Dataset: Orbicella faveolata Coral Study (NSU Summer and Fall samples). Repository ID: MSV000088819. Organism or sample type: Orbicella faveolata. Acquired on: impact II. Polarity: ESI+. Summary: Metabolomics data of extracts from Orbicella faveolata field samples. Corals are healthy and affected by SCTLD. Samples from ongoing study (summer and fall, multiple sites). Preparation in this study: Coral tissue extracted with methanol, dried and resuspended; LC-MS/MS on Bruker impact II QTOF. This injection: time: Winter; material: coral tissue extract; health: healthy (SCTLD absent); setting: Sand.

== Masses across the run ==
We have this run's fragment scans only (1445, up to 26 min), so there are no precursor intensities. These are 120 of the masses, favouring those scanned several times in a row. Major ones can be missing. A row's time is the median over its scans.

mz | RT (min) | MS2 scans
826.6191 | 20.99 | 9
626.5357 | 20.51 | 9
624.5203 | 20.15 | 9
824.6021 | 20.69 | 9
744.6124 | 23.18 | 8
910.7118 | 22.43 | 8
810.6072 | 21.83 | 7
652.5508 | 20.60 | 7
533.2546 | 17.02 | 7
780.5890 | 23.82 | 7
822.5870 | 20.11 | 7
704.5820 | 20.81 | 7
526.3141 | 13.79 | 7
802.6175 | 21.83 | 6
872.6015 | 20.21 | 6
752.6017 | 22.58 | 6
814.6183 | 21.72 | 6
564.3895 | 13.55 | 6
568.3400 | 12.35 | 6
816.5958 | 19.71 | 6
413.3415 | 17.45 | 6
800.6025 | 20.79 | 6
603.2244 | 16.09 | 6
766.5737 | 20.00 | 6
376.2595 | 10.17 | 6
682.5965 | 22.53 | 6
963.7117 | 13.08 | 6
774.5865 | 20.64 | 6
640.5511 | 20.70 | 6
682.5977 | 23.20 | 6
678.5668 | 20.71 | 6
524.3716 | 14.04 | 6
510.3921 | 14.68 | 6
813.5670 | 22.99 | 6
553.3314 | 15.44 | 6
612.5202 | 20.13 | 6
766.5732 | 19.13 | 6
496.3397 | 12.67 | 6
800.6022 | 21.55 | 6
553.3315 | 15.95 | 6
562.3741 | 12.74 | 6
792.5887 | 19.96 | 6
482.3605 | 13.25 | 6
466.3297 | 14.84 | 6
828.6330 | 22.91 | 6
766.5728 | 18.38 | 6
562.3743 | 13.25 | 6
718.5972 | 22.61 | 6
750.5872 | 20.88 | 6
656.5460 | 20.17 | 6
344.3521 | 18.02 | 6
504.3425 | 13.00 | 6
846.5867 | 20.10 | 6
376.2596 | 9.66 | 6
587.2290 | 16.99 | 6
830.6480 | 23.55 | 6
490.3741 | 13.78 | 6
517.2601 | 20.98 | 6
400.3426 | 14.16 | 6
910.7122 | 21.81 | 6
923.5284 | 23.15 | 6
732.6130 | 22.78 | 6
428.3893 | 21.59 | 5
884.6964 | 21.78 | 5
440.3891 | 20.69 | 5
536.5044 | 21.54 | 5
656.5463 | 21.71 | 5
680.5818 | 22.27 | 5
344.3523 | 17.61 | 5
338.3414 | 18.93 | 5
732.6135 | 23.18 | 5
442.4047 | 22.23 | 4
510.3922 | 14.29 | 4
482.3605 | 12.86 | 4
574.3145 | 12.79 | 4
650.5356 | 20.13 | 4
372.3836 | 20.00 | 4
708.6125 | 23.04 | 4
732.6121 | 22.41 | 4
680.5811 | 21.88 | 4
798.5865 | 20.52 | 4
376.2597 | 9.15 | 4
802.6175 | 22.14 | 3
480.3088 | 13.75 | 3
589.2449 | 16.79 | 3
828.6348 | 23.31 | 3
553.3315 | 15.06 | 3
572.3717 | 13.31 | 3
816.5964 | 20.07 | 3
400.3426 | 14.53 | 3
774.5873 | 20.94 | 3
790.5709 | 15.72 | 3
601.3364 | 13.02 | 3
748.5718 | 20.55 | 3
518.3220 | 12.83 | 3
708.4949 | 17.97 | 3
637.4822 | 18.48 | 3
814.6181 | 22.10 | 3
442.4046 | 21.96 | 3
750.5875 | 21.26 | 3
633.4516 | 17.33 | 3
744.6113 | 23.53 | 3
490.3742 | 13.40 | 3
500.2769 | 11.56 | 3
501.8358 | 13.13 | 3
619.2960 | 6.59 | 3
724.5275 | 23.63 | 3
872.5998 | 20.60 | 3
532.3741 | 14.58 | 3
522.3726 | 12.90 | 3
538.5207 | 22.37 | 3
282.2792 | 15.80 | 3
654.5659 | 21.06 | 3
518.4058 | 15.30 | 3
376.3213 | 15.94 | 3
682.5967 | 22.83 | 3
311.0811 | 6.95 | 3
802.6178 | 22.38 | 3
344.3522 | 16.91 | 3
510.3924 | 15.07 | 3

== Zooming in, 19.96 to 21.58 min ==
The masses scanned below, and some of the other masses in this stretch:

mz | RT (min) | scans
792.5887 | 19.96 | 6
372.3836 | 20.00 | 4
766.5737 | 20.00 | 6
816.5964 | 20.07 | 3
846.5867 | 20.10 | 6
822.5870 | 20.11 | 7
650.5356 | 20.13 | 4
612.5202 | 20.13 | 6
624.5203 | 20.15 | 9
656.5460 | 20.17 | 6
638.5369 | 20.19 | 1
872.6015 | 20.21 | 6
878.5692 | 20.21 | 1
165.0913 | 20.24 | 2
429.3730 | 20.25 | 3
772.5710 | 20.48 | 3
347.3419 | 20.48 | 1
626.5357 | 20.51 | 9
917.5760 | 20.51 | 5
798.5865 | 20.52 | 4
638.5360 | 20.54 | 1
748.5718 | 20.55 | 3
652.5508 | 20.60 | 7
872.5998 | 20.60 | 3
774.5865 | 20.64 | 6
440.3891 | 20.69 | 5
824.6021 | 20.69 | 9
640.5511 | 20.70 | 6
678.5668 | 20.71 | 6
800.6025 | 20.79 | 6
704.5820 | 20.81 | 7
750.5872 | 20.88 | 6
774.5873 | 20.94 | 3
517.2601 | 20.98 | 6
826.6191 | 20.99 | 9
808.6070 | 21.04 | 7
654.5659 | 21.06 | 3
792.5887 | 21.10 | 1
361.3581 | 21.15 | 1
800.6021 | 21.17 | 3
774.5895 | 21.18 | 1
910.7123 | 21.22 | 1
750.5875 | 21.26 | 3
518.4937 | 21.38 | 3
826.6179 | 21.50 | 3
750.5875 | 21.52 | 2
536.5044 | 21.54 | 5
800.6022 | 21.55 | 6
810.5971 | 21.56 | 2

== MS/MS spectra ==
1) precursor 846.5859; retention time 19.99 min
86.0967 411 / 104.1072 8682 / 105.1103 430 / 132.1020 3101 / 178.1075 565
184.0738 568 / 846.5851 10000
Tentative composition C52H80NO8+.
Fragment ions:
846.5851 = precursor
178.1075 = C7H16NO4+
132.1020 = C6H14NO2+
104.1072 = C5H14NO+
86.0967 = C5H12N+

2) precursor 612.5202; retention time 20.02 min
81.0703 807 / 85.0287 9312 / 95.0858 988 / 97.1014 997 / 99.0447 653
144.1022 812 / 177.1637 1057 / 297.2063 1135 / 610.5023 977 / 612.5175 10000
Formula candidates: C36H70NO6+ 0.81. If C36H70NO6+: fragment formulas: 297.2063 C17H29O4+, 177.1637 C13H21+, 99.0447 C5H7O2+, 97.1014 C7H13+, 95.0858 C7H11+, 85.0287 C4H5O2+, 81.0703 C6H9+. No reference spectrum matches.

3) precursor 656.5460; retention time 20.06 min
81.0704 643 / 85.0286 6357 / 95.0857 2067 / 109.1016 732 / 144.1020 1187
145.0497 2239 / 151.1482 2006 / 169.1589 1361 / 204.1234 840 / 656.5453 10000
Low-mass fragments fit 169.1589 C11H21O+, 151.1482 C11H19+, 144.1020 C7H14NO2+, 109.1016 C8H13+, 95.0857 C7H11+, 85.0286 C4H5O2+, 81.0704 C6H9+. Formula: undetermined. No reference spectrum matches.

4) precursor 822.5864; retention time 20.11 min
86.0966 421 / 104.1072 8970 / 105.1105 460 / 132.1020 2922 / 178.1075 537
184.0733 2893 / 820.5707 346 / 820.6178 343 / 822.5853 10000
Low-mass fragments fit 132.1020 C6H14NO2+, 104.1072 C5H14NO+. Formula: undetermined. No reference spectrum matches.

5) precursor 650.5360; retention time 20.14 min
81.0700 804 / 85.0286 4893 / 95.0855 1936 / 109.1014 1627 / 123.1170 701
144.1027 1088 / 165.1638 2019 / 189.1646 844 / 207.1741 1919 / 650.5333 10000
Formula candidates: C39H72NO6+ 0.88. If C39H72NO6+: peaks explained: 207.1741 C14H23O+, 189.1646 C14H21+, 165.1638 C12H21+, 123.1170 C9H15+, 109.1014 C8H13+, 95.0855 C7H11+, 85.0286 C4H5O2+, 81.0700 C6H9+. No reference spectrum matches.

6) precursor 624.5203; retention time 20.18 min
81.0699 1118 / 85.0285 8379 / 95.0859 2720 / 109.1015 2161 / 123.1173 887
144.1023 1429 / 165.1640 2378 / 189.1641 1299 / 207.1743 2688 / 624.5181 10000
Formula candidates: C37H70NO6+ 0.86. If C37H70NO6+: fragments: 207.1743 C14H23O+, 189.1641 C14H21+, 165.1640 C12H21+, 123.1173 C9H15+, 109.1015 C8H13+, 95.0859 C7H11+, 85.0285 C4H5O2+, 81.0699 C6H9+. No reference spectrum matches.

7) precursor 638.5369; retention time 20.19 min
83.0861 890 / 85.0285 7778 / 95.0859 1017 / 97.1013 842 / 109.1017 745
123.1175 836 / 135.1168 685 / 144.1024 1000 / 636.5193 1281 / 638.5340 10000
Tentative composition C38H72NO6+.
Fragment ions:
638.5340 = precursor
144.1024 = C7H14NO2+
135.1168 = C10H15+
123.1175 = C9H15+
109.1017 = C8H13+
97.1013 = C7H13+
95.0859 = C7H11+
85.0285 = C4H5O2+
83.0861 = C6H11+
Structure candidates for C38H72NO6 [M]+, most likely first:
CCCCCCCCC=CCCCCCCCC(=O)OCCCCCCCCCCCCC(=O)OC(CC(=O)O)C[N+](C)(C)C (in silico) (10%)
none of these (90%)

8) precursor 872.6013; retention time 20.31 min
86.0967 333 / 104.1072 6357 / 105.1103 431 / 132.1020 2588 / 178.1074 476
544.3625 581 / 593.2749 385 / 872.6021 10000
Tentative composition C54H82NO8+.
Fragment ions:
872.6021 = precursor
544.3625 = C32H50NO6+
178.1074 = C7H16NO4+
132.1020 = C6H14NO2+
104.1072 = C5H14NO+
86.0967 = C5H12N+

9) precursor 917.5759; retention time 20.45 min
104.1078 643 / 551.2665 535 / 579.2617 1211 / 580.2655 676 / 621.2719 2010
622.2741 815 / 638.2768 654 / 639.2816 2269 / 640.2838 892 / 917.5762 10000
Ion C56H77N4O7+, likely [M+H]+ of C56H76N4O7; structure open. A better scan would help confirm this.
Fragment ions:
917.5762 = precursor
639.2816 = C36H39N4O7+
638.2768 = C36H38N4O7+•
621.2719 = C36H37N4O6+
579.2617 = C34H35N4O5+
551.2665 = C33H35N4O4+
104.1078 = C5H14NO+
Structure candidates for C56H76N4O7 [M+H]+, most likely first:
C=Cc1c(C)c2cc3nc(c4c5nc(cc6[nH]c(cc1[nH]2)c(C)c6CC)C(C)=C5C(=O)OC4(OC)C(=O)OC)C(CCC(=O)OCC=C(C)CCCC(C)CCCC(C)CCCC(C)C)C3C (26%)
C=Cc1c2[nH]c(c1C)C=C1N=C(C(=C(O)C(=O)OC)C3=NC(=CC4=NC(=C2)C(C)=C4CC)C(C)=C3C(=O)OC)C(CCC(=O)OCC=C(C)CCCC(C)CCCC(C)CCCC(C)C)C1C (17%)
none of these (57%)

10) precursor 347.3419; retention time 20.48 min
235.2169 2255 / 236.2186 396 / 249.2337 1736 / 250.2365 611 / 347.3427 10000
Composition C23H43N2+; not identified further.
Fragment ions:
347.3427 = precursor
249.2337 = C16H29N2+ loss of C7H14
235.2169 = C15H27N2+

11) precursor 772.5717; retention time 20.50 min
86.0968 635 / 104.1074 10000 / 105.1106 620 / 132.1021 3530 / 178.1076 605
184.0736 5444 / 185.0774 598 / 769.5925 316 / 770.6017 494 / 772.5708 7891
Low-mass fragments fit 132.1021 C6H14NO2+, 104.1074 C5H14NO+, 86.0968 C5H12N+. Formula: undetermined. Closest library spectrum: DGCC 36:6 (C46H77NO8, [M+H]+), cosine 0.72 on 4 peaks; too weak to name it.

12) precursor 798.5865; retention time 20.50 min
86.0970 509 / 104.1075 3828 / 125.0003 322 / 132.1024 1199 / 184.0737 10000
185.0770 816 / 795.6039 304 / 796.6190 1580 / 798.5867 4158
Low-mass fragments fit 132.1024 C6H14NO2+, 104.1075 C5H14NO+, 86.0970 C5H12N+. Formula: undetermined. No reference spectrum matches.

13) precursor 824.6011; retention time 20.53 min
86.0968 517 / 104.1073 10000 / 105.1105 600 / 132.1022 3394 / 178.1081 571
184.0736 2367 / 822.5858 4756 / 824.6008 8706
Tentative composition C50H82NO8+.
Fragment ions:
824.6008 = precursor
178.1081 = C7H16NO4+
132.1022 = C6H14NO2+
104.1073 = C5H14NO+
86.0968 = C5H12N+

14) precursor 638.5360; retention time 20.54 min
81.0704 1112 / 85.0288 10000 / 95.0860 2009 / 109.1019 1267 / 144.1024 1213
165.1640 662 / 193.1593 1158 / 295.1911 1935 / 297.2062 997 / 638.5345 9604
Formula candidates: C38H72NO6+ 0.85. If C38H72NO6+: assigned product ions: 297.2062 C17H29O4+, 295.1911 C17H27O4+, 193.1593 C13H21O+, 165.1640 C12H21+, 109.1019 C8H13+, 95.0860 C7H11+, 85.0288 C4H5O2+, 81.0704 C6H9+. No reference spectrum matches.

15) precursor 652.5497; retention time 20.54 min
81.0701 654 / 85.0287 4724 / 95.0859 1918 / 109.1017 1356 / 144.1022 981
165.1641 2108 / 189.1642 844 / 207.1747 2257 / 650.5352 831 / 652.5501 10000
Tentative composition C39H74NO6+. A better scan would help confirm this.
Fragment ions:
652.5501 = precursor
207.1747 = C14H23O+
189.1642 = C14H21+
165.1641 = C12H21+
144.1022 = C7H14NO2+
109.1017 = C8H13+
95.0859 = C7H11+
85.0287 = C4H5O2+
81.0701 = C6H9+

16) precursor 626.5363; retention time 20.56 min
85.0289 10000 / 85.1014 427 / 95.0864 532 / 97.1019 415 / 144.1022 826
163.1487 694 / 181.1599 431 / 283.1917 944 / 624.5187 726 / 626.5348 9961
Formula candidates: C37H72NO6+ 0.79. If C37H72NO6+: fragment formulas: 283.1917 C16H27O4+, 181.1599 C12H21O+, 163.1487 C12H19+, 97.1019 C7H13+, 95.0864 C7H11+, 85.1014 C6H13+, 85.0289 C4H5O2+. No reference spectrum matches.

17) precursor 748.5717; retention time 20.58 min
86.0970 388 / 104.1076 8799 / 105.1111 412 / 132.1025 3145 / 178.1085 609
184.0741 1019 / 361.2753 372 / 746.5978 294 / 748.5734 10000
Tentative composition C44H78NO8+.
Fragment ions:
748.5734 = precursor
361.2753 = C23H37O3+
178.1085 = C7H16NO4+
132.1025 = C6H14NO2+
104.1076 = C5H14NO+
86.0970 = C5H12N+

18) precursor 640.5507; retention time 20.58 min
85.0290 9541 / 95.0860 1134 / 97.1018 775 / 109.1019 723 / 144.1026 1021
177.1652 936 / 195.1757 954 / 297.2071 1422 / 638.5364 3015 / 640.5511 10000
Formula candidates: C38H74NO6+ 0.89. If C38H74NO6+: fragment formulas: 297.2071 C17H29O4+, 195.1757 C13H23O+, 109.1019 C8H13+, 97.1018 C7H13+, 95.0860 C7H11+, 85.0290 C4H5O2+. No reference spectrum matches.

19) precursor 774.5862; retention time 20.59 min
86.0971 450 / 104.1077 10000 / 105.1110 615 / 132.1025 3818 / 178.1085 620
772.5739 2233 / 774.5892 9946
Tentative composition C46H80NO8+.
Fragment ions:
774.5892 = precursor
178.1085 = C7H16NO4+
132.1025 = C6H14NO2+
104.1077 = C5H14NO+
86.0971 = C5H12N+

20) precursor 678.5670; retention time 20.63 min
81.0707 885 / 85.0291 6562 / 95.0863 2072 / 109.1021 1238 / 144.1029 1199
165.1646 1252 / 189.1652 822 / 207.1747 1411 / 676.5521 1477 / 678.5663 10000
Tentative composition C41H76NO6+. The call may need more than this one scan.
Fragment ions:
678.5663 = precursor
207.1747 = C14H23O+
189.1652 = C14H21+
165.1646 = C12H21+
109.1021 = C8H13+
95.0863 = C7H11+
85.0291 = C4H5O2+
81.0707 = C6H9+

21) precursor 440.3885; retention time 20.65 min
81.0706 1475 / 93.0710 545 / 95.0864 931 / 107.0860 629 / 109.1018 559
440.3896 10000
Tentative composition C30H50NO+.
Fragment ions:
440.3896 = precursor
109.1018 = C8H13+
107.0860 = C8H11+
95.0864 = C7H11+
93.0710 = C7H9+
81.0706 = C6H9+

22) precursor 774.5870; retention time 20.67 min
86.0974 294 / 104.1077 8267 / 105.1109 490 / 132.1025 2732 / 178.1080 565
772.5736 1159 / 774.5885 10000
Tentative composition C46H80NO8+.
Fragment ions:
774.5885 = precursor
178.1080 = C7H16NO4+
132.1025 = C6H14NO2+
104.1077 = C5H14NO+

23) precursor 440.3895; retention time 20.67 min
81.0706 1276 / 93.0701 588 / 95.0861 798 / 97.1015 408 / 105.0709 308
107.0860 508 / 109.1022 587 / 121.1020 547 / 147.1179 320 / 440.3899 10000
Tentative composition C30H50NO+. A better scan would help confirm this.
Fragment ions:
440.3899 = precursor
147.1179 = C11H15+
121.1020 = C9H13+
109.1022 = C8H13+
107.0860 = C8H11+
105.0709 = C8H9+
97.1015 = C7H13+
95.0861 = C7H11+
93.0701 = C7H9+
81.0706 = C6H9+

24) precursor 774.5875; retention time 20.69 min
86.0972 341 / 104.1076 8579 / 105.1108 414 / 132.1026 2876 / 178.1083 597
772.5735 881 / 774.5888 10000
Tentative composition C46H80NO8+.
Fragment ions:
774.5888 = precursor
178.1083 = C7H16NO4+
132.1026 = C6H14NO2+
104.1076 = C5H14NO+

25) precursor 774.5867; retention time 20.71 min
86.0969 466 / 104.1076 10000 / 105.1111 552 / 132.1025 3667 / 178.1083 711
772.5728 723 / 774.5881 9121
Tentative composition C46H80NO8+.
Fragment ions:
774.5881 = precursor
178.1083 = C7H16NO4+
132.1025 = C6H14NO2+
104.1076 = C5H14NO+
86.0969 = C5H12N+

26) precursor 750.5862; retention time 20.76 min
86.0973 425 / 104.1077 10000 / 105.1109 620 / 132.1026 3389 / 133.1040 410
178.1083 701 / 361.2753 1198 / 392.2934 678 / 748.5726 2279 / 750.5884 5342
Ion C44H80NO8+, likely [M+H]+ of C44H79NO8; structure open. Class: Glycerolipids.
Fragment ions:
750.5884 = precursor
361.2753 = C23H37O3+
178.1083 = C7H16NO4+
132.1026 = C6H14NO2+
104.1077 = C5H14NO+
86.0973 = C5H12N+

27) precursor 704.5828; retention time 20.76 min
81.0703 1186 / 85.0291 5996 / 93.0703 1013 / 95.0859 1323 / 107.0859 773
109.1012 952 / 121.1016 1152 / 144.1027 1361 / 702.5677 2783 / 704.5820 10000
Low-mass fragments fit 144.1027 C7H14NO2+, 121.1016 C9H13+, 109.1012 C8H13+, 107.0859 C8H11+, 95.0859 C7H11+, 93.0703 C7H9+, 85.0291 C4H5O2+, 81.0703 C6H9+. Formula: undetermined. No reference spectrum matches.

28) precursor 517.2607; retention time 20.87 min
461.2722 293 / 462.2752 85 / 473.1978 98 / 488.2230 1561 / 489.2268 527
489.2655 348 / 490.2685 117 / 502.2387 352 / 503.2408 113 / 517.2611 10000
Tentative composition C33H33N4O2+. Class: Tetrapyrroles and derivatives.
Fragment ions:
517.2611 = precursor
502.2387 = C32H30N4O2+•
489.2655 = C32H33N4O+ loss of CO
488.2230 = C31H28N4O2+•
473.1978 = C30H25N4O2+ loss of C3H8
461.2722 = C31H33N4+ loss of C2O2
Structure candidates for C33H32N4O2 [M+H]+, most likely first:
C=Cc1c(C)c2cc3nc4c5c6[nH]c(cc7nc(cc1[nH]2)C(C)=C7CC)c(C)c6C(=O)C5=C(O)CCC4C3C (44%)
none of these (56%)

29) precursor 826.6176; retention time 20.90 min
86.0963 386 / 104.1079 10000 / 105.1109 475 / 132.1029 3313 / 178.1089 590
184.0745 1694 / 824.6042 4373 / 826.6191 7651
Tentative composition C50H84NO8+.
Fragment ions:
826.6191 = precursor
132.1029 = C6H14NO2+
104.1079 = C5H14NO+

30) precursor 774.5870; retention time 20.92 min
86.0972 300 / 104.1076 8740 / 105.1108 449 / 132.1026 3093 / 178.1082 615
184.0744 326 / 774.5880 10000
Tentative composition C46H80NO8+.
Fragment ions:
774.5880 = precursor
178.1082 = C7H16NO4+
132.1026 = C6H14NO2+
104.1076 = C5H14NO+

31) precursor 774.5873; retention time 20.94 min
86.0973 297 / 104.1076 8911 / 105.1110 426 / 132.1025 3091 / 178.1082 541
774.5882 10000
Tentative composition C46H80NO8+.
Fragment ions:
774.5882 = precursor
178.1082 = C7H16NO4+
132.1025 = C6H14NO2+
104.1076 = C5H14NO+

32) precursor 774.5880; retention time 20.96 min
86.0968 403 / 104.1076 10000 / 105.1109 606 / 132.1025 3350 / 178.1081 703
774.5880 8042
Tentative composition C46H80NO8+.
Fragment ions:
774.5880 = precursor
178.1081 = C7H16NO4+
132.1025 = C6H14NO2+
104.1076 = C5H14NO+
86.0968 = C5H12N+

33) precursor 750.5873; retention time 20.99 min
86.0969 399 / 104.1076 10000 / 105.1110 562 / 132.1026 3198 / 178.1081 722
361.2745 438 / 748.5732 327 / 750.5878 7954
Ion C44H80NO8+, likely [M+H]+ of C44H79NO8; structure open. Class: Glycerolipids.
Fragment ions:
750.5878 = precursor
361.2745 = C23H37O3+
178.1081 = C7H16NO4+
132.1026 = C6H14NO2+
104.1076 = C5H14NO+

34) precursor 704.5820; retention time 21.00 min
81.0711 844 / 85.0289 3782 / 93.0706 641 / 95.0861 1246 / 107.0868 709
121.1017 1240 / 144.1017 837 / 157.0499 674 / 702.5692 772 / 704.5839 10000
Precursor ion composition C43H78NO6+; no structure assigned.
Fragment ions:
704.5839 = precursor
157.0499 = C7H9O4+
121.1017 = C9H13+
95.0861 = C7H11+
93.0706 = C7H9+
85.0289 = C4H5O2+

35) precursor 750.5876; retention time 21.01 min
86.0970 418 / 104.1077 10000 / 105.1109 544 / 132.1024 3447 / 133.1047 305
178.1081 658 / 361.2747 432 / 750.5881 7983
Composition C44H80NO8+; not identified further. Class: Glycerolipids.
Fragment ions:
750.5881 = precursor
361.2747 = C23H37O3+
178.1081 = C7H16NO4+
132.1024 = C6H14NO2+
104.1077 = C5H14NO+
86.0970 = C5H12N+

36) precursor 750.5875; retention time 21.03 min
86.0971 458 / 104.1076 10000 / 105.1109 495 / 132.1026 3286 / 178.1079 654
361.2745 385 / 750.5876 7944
Composition C44H80NO8+; not identified further.
Fragment ions:
750.5876 = precursor
178.1079 = C7H16NO4+
132.1026 = C6H14NO2+
104.1076 = C5H14NO+
86.0971 = C5H12N+

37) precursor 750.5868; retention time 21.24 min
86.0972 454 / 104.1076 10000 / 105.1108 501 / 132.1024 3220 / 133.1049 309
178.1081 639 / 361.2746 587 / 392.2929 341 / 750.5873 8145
Composition C44H80NO8+; not identified further.
Fragment ions:
750.5873 = precursor
361.2746 = C23H37O3+
178.1081 = C7H16NO4+
132.1024 = C6H14NO2+
104.1076 = C5H14NO+
86.0972 = C5H12N+

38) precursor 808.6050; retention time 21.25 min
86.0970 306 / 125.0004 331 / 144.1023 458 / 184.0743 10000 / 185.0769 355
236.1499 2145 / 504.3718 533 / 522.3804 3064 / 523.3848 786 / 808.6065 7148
DGTS 40:8, C50H81NO7, [M+H]+; DGTS or DGTA betaine lipid by its class-specific fragments.
Fragment ions:
808.6065 = precursor
522.3804 = C30H52NO6+
236.1499 = C10H22NO5+
144.1023 = C7H14NO2+

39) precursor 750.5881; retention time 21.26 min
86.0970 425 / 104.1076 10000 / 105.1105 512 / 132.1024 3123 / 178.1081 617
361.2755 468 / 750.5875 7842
Composition C44H80NO8+; not identified further. Class: Glycerolipids.
Fragment ions:
750.5875 = precursor
361.2755 = C23H37O3+
178.1081 = C7H16NO4+
132.1024 = C6H14NO2+
104.1076 = C5H14NO+
86.0970 = C5H12N+

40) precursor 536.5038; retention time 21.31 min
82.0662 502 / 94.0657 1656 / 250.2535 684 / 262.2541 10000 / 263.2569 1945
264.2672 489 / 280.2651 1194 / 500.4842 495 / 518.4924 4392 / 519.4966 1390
Ion C34H66NO3+, likely [M+H]+ of C34H65NO3; structure open. Class: Sphingolipids.
Fragment ions:
518.4924 = C34H64NO2+ loss of H2O
500.4842 = C34H62NO+ loss of 2 H2O
280.2651 = C18H34NO+
262.2541 = C18H32N+
250.2535 = C17H32N+
94.0657 = C6H8N+
82.0662 = C5H8N+

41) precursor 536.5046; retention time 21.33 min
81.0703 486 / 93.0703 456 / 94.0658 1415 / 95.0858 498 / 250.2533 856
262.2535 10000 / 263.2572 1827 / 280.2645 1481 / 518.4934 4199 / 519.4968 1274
Ion C34H66NO3+, likely [M+H]+ of C34H65NO3; structure open.
Fragment ions:
518.4934 = C34H64NO2+ loss of H2O
280.2645 = C18H34NO+
262.2535 = C18H32N+
250.2533 = C17H32N+
95.0858 = C7H11+
94.0658 = C6H8N+
93.0703 = C7H9+
81.0703 = C6H9+

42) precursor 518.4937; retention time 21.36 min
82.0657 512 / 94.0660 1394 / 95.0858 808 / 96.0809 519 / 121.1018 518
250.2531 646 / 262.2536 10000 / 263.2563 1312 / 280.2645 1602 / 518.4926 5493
Ion C34H64NO2+, likely [M+H-H2O]+ of C34H65NO3; structure open.
Fragment ions:
518.4926 = precursor
280.2645 = C18H34NO+
262.2536 = C18H32N+
250.2531 = C17H32N+
121.1018 = C9H13+
96.0809 = C6H10N+
95.0858 = C7H11+
94.0660 = C6H8N+
82.0657 = C5H8N+

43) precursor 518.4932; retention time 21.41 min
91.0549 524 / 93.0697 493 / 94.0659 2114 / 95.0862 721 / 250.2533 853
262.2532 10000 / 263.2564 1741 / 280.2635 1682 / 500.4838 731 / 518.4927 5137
Composition C34H64NO2+; not identified further. Class: Sphingolipids.
Fragment ions:
518.4927 = precursor
500.4838 = C34H62NO+ loss of H2O
280.2635 = C18H34NO+
262.2532 = C18H32N+
250.2533 = C17H32N+
95.0862 = C7H11+
94.0659 = C6H8N+
93.0697 = C7H9+
91.0549 = C7H7+

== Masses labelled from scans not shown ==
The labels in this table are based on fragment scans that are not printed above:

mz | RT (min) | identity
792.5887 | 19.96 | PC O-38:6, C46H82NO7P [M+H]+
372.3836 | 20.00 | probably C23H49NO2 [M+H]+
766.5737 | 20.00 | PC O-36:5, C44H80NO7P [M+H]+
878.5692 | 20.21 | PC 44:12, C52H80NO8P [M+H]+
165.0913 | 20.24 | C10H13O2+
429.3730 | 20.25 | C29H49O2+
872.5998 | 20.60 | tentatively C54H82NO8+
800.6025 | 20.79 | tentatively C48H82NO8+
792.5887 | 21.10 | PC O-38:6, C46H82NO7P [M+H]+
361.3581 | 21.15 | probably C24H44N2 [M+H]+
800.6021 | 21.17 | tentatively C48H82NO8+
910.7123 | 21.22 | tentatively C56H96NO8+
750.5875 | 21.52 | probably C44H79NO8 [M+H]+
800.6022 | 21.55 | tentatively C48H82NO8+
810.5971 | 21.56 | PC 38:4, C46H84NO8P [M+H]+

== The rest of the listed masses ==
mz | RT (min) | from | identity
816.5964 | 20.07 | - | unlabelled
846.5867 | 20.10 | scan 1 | tentatively C52H80NO8+
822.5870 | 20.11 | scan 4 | unlabelled
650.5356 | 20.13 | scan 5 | unlabelled
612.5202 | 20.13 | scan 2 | unlabelled
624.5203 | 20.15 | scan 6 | unlabelled
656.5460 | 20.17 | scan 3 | unlabelled
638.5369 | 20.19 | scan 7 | tentatively C38H72NO6+
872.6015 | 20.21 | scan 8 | tentatively C54H82NO8+
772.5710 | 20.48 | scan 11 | unlabelled
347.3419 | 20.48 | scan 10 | C23H43N2+
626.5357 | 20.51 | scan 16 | unlabelled
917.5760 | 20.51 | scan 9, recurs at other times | probably C56H76N4O7 [M+H]+ (perhaps background, or a peak's tail)
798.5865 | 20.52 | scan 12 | unlabelled
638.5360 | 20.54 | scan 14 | unlabelled
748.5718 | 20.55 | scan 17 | tentatively C44H78NO8+
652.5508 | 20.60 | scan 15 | tentatively C39H74NO6+
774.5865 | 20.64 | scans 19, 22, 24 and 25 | tentatively C46H80NO8+
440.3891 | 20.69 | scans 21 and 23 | tentatively C30H50NO+
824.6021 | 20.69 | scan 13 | tentatively C50H82NO8+
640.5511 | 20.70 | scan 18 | unlabelled
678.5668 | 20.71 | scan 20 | tentatively C41H76NO6+
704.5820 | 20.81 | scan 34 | C43H78NO6+
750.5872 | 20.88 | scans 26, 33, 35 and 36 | probably C44H79NO8 [M+H]+
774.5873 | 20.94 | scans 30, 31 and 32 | tentatively C46H80NO8+
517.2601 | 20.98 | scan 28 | tentatively C33H33N4O2+
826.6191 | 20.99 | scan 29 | tentatively C50H84NO8+
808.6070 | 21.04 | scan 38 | DGTS 40:8, C50H81NO7 [M+H]+
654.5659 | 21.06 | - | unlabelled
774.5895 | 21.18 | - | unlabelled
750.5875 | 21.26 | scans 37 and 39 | C44H80NO8+
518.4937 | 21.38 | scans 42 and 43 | probably C34H65NO3 [M+H-H2O]+
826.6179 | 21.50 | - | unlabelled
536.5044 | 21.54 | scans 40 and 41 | probably C34H65NO3 [M+H]+